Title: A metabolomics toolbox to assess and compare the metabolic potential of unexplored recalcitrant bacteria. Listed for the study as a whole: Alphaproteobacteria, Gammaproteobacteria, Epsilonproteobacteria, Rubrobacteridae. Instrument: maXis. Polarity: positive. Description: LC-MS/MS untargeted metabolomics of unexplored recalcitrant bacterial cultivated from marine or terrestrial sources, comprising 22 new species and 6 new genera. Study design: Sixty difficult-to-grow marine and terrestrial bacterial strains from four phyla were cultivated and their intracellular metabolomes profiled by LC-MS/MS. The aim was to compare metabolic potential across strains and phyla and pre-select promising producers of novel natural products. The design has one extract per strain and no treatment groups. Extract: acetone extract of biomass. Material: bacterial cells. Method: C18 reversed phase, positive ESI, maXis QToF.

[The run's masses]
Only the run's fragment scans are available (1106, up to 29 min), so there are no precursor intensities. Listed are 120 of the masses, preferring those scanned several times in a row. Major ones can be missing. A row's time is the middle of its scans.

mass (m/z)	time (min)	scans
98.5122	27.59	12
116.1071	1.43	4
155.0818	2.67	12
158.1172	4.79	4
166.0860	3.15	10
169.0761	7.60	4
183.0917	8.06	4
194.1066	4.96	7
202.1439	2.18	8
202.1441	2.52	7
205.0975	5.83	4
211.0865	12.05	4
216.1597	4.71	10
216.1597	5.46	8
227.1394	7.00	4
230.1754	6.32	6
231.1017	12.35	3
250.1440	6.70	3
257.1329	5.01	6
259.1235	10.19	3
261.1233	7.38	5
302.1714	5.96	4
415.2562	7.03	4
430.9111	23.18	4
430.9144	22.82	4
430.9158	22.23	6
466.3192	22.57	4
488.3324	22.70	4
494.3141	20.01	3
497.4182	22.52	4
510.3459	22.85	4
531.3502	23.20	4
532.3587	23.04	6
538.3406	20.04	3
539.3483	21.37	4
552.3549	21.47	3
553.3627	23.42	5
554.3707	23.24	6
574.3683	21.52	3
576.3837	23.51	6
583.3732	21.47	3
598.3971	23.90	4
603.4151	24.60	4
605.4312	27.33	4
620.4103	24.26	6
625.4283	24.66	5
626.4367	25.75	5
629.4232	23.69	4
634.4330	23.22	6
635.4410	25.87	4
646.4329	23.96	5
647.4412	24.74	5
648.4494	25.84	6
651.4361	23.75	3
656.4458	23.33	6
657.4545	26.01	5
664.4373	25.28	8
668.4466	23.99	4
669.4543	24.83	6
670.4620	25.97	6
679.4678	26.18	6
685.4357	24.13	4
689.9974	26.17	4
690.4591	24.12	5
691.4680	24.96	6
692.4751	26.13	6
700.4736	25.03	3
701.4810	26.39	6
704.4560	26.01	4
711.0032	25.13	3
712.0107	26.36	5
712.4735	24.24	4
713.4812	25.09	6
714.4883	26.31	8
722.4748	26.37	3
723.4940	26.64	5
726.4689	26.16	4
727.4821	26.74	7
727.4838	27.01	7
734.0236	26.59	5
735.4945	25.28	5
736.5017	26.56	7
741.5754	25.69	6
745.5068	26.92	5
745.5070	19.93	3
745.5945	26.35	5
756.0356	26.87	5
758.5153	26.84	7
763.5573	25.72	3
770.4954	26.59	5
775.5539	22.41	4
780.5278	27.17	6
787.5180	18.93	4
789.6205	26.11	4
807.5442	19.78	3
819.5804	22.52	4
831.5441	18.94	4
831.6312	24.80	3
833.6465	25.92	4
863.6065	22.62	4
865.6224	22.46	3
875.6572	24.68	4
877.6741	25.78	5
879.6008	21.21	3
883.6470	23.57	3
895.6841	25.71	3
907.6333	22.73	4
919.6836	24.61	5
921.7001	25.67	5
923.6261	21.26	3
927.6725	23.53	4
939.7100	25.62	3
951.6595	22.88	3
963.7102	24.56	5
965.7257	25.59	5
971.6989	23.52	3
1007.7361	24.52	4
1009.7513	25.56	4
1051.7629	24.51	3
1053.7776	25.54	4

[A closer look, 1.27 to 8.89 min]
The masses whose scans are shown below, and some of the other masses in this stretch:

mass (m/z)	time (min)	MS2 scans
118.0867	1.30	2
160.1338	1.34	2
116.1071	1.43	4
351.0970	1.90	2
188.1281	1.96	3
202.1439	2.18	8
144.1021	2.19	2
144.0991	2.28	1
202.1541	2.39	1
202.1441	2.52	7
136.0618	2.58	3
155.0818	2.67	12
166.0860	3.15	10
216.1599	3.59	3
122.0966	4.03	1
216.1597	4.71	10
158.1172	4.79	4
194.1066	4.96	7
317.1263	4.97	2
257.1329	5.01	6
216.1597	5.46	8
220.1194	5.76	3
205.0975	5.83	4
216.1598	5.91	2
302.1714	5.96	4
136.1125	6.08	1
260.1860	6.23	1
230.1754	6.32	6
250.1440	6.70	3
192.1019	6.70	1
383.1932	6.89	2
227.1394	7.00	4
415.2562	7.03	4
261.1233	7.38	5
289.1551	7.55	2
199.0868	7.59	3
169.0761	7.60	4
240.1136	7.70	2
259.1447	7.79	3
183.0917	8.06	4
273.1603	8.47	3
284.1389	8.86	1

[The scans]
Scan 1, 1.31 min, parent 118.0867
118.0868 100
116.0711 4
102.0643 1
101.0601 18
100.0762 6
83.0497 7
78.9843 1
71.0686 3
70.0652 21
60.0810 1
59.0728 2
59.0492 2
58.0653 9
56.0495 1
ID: The ion is C5H12NO2+. Confidence 1.00.
Annotated peaks: 118.0868 C5H12NO2+ precursor; 101.0601 C5H9O2+ (NH3 lost); 83.0497 C5H7O+ (H2O + NH3 lost); 59.0492 C3H7O+ (C2H5NO lost)

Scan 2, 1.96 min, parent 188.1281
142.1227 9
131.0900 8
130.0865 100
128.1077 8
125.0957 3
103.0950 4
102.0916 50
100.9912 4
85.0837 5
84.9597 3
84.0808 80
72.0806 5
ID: Likely formula C9H17NO3 ([M+H]+, ion C9H18NO3+). Confidence 0.97. Likely class: Carboxylic acids and derivatives.
Annotated peaks: 142.1227 C8H16NO+ (CH2O2 lost); 130.0865 C6H12NO2+ (C3H6O lost); 128.1077 C7H14NO+ (C2H4O2 lost); 102.0916 C5H12NO+ (C4H6O2 lost); 84.0808 C5H10N+; 72.0806 C4H10N+
Structure candidates for C9H17NO3 [M+H]+, most likely first: 0.20 CCC(NC(C)CC(C)=O)C(=O)O (in silico); 0.12 CC(=O)CC(C)NC(C)(C)C(=O)O; 0.03 3-methyl-2-(3-oxobutylamino)butanoic acid, CC(=O)CCNC(C(=O)O)C(C)C; 0.65 none of these

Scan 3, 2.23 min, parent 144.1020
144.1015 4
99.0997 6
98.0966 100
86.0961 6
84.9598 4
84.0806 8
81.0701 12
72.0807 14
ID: The ion is C7H14NO2+. Possibly formed in the source. Confidence 1.00.
Annotated peaks: 144.1015 C7H14NO2+ precursor; 98.0966 C6H12N+ (CH2O2 lost); 86.0961 C5H12N+ (C2H2O2 lost); 84.0806 C5H10N+ (C2H4O2 lost); 81.0701 C6H9+ (CH5NO2 lost); 72.0807 C4H10N+ (C3H4O2 lost)

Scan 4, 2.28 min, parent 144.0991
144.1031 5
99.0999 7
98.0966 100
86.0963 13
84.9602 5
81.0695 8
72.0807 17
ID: The ion is C7H14NO2+. Confidence 0.92. Likely class: Carboxylic acids and derivatives.
Annotated peaks: 144.1031 C7H14NO2+ precursor; 98.0966 C6H12N+ (CH2O2 lost); 86.0963 C5H12N+ (C2H2O2 lost); 81.0695 C6H9+ (CH5NO2 lost); 72.0807 C4H10N+ (C3H4O2 lost)

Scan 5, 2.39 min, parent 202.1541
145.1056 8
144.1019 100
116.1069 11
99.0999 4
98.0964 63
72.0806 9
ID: Tentative composition C9H20N3O2+. Confidence 0.72. Likely class: Carboxylic acids and derivatives.
Annotated peaks: 144.1019 C7H14NO2+ (C2H6N2 lost); 116.1069 C6H14NO+ (C3H6N2O lost); 98.0964 C6H12N+; 72.0806 C4H10N+

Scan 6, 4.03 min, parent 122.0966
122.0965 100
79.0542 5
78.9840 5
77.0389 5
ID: The ion is C8H12N+. Confidence 1.00.
Annotated peaks: 122.0965 C8H12N+ precursor; 79.0542 C6H7+ (C2H5N lost); 77.0389 C6H5+ (C2H7N lost)

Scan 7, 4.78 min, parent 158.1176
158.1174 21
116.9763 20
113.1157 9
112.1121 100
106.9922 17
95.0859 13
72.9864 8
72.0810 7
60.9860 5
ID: Likely formula C8H15NO2 ([M+H]+, ion C8H16NO2+). Confidence 0.94.
Annotated peaks: 158.1174 C8H16NO2+ precursor; 112.1121 C7H14N+ (CH2O2 lost); 95.0859 C7H11+ (CH5NO2 lost); 72.0810 C4H10N+ (C4H6O2 lost)
Structure candidates for C8H15NO2 [M+H]+, most likely first: 0.05 NC(C(=O)O)C1CCCCC1; 0.05 2-aminooct-7-enoic acid, C=CCCCCC(N)C(=O)O; 0.90 none of these

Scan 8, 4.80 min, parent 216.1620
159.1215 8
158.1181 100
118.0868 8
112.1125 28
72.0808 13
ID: No confident formula. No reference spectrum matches.

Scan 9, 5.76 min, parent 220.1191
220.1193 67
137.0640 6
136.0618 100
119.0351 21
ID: Likely formula C10H13N5O ([M+H]+, ion C10H14N5O+). Confidence 0.99. Likely class: Imidazopyrimidines.
Annotated peaks: 220.1193 C10H14N5O+ precursor; 136.0618 C5H6N5+ (C5H8O lost); 119.0351 C5H3N4+
Structure candidates for C10H13N5O [M+H]+, most likely first: 0.10 Zeatin, CC(=CCNc1nc[nH]c2ncnc1-2)CO; 0.05 3-(6-aminopurin-9-yl)cyclopentan-1-ol, Nc1ncnc2c1ncn2C1CCC(O)C1; 0.85 none of these

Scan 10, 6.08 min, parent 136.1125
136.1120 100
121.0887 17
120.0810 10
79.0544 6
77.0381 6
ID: The ion is C9H14N+. Confidence 1.00.
Annotated peaks: 136.1120 C9H14N+ precursor; 121.0887 C8H11N+•; 120.0810 C8H10N+ (CH4 lost); 79.0544 C6H7+ (C3H7N lost); 77.0381 C6H5+ (C3H9N lost)

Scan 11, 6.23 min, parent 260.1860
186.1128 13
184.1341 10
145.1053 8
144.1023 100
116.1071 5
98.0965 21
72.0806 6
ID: Tentative composition C13H26NO4+. Confidence 0.86. Likely class: Carboxylic acids and derivatives.
Annotated peaks: 186.1128 C9H16NO3+ (C4H10O lost); 184.1341 C10H18NO2+ (C3H8O2 lost); 144.1023 C7H14NO2+; 116.1071 C6H14NO+; 98.0965 C6H12N+; 72.0806 C4H10N+

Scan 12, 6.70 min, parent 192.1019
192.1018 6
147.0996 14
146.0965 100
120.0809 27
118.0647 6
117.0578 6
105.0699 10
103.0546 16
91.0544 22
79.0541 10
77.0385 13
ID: The ion is C11H14NO2+. Confidence 1.00.
Annotated peaks: 192.1018 C11H14NO2+ precursor; 146.0965 C10H12N+ (CH2O2 lost); 120.0809 C8H10N+ (C3H4O2 lost); 118.0647 C8H8N+ (C3H6O2 lost); 105.0699 C8H9+ (C3H5NO2 lost); 103.0546 C8H7+ (C3H7NO2 lost); 91.0544 C7H7+; 79.0541 C6H7+; 77.0385 C6H5+

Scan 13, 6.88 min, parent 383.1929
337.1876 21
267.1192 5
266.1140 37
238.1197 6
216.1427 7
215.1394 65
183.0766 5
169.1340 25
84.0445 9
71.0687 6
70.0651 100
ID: Likely formula C17H26N4O6 ([M+H]+, ion C17H27N4O6+). Confidence 0.97. Likely class: Polypeptides.
Annotated peaks: 337.1876 C16H25N4O4+ (CH2O2 lost); 266.1140 C12H16N3O4+; 238.1197 C11H16N3O3+; 215.1394 C10H19N2O3+; 183.0766 C8H11N2O3+; 169.1340 C9H17N2O+; 84.0445 C4H6NO+; 70.0651 C4H8N+
Structure candidates for C17H26N4O6 [M+H]+, most likely first: 0.20 CC(C)C(NC(=O)C1CCCN1C(=O)CNC(=O)C1CCC(=O)N1)C(=O)O (in silico); 0.80 none of these

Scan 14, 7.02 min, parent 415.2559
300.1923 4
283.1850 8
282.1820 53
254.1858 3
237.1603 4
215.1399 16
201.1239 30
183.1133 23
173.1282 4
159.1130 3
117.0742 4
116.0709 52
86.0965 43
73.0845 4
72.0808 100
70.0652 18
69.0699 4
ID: Likely formula C19H34N4O6 ([M+H]+, ion C19H35N4O6+). Confidence 1.00. Likely class: Polypeptides.
Annotated peaks: 300.1923 C14H26N3O4+; 282.1820 C14H24N3O3+; 237.1603 C13H21N2O2+; 215.1399 C10H19N2O3+; 201.1239 C9H17N2O3+; 183.1133 C9H15N2O2+; 116.0709 C5H10NO2+; 86.0965 C5H12N+; 72.0808 C4H10N+; 70.0652 C4H8N+; 69.0699 C5H9+
Structure candidates for C19H34N4O6 [M+H]+, most likely first: 0.16 CCC(C)C(N)C(=O)NC(CO)C(=O)NC(C(=O)N1CCCC1C(=O)O)C(C)C (in silico); 0.84 none of these

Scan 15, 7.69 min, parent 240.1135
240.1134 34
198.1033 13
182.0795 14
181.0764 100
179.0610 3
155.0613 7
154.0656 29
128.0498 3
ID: Likely formula C14H13N3O ([M+H]+, ion C14H14N3O+). Confidence 0.99.
Annotated peaks: 240.1134 C14H14N3O+ precursor; 198.1033 C12H12N3+ (C2H2O lost); 181.0764 C12H9N2+ (C2H5NO lost); 155.0613 C10H7N2+ (C4H7NO lost); 154.0656 C11H8N+ (C3H6N2O lost)
Structure candidates for C14H13N3O [M+H]+, most likely first: 0.17 CC(=O)NCc1nccc2c1[nH]c1ccccc12 (in silico); 0.04 N-[3-(5-cyano-1H-indol-3-yl)prop-2-enyl]acetamide, CC(=O)NCC=Cc1c[nH]c2ccc(C#N)cc12; 0.79 none of these

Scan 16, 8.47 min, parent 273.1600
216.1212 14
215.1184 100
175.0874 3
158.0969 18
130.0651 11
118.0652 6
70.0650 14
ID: Level 4: C16H20N2O2 | [M+H]+.
Annotated peaks: 215.1184 C13H15N2O+ (C3H6O lost); 158.0969 C11H12N+; 130.0651 C9H8N+; 118.0652 C8H8N+; 70.0650 C4H8N+

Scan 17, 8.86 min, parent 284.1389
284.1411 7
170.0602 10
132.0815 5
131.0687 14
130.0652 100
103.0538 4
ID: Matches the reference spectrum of cyclo(L-Trp-L-Pro). Formula C16H17N3O2, ion [M+H]+, structure O=C1NC(Cc2c[nH]c3ccccc23)C(=O)N2CCCC12. Stereochemistry is not determined.
Annotated peaks: 284.1411 C16H18N3O2+ precursor; 170.0602 C11H8NO+; 132.0815 C9H10N+ (*Cc1c[nH]c2ccccc12); 130.0652 C9H8N+ indolylmethyl (quinolinium); 103.0538 C8H7+

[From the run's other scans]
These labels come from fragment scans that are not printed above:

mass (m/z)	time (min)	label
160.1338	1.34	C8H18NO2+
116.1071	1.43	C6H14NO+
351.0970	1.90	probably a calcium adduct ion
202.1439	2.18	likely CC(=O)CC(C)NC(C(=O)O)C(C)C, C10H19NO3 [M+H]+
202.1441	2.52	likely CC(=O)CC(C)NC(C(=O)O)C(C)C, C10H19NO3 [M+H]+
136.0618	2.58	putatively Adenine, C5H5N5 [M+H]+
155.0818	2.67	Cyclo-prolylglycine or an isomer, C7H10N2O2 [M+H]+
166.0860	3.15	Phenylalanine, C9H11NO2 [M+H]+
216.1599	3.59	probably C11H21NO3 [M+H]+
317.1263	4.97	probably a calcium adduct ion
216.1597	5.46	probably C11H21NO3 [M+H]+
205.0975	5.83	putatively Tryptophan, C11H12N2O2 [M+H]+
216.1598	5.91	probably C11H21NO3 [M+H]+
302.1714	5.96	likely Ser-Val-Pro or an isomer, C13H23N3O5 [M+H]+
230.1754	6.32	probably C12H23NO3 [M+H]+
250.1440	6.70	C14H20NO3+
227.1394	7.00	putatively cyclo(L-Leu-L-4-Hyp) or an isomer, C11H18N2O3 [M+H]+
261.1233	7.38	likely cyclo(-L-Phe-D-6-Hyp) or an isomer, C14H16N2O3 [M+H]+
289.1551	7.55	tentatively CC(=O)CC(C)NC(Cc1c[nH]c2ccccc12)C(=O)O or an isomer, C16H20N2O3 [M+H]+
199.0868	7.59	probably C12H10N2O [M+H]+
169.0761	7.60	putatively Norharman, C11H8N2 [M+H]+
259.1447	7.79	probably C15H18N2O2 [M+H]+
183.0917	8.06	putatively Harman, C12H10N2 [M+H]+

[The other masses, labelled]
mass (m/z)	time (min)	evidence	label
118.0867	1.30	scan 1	C5H12NO2+
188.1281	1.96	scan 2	probably C9H17NO3 [M+H]+
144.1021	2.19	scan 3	C7H14NO2+
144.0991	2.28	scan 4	C7H14NO2+
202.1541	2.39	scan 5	tentatively C9H20N3O2+
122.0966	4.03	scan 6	C8H12N+
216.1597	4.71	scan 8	unassigned
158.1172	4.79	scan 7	probably C8H15NO2 [M+H]+
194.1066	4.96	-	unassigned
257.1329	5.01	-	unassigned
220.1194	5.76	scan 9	probably C10H13N5O [M+H]+
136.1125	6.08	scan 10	C9H14N+
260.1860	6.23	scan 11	tentatively C13H26NO4+
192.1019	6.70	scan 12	C11H14NO2+
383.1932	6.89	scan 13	probably C17H26N4O6 [M+H]+
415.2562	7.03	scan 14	probably C19H34N4O6 [M+H]+
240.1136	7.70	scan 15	probably C14H13N3O [M+H]+
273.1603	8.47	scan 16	probably C16H20N2O2 [M+H]+
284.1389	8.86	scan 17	putatively cyclo(L-Trp-L-Pro), C16H17N3O2 [M+H]+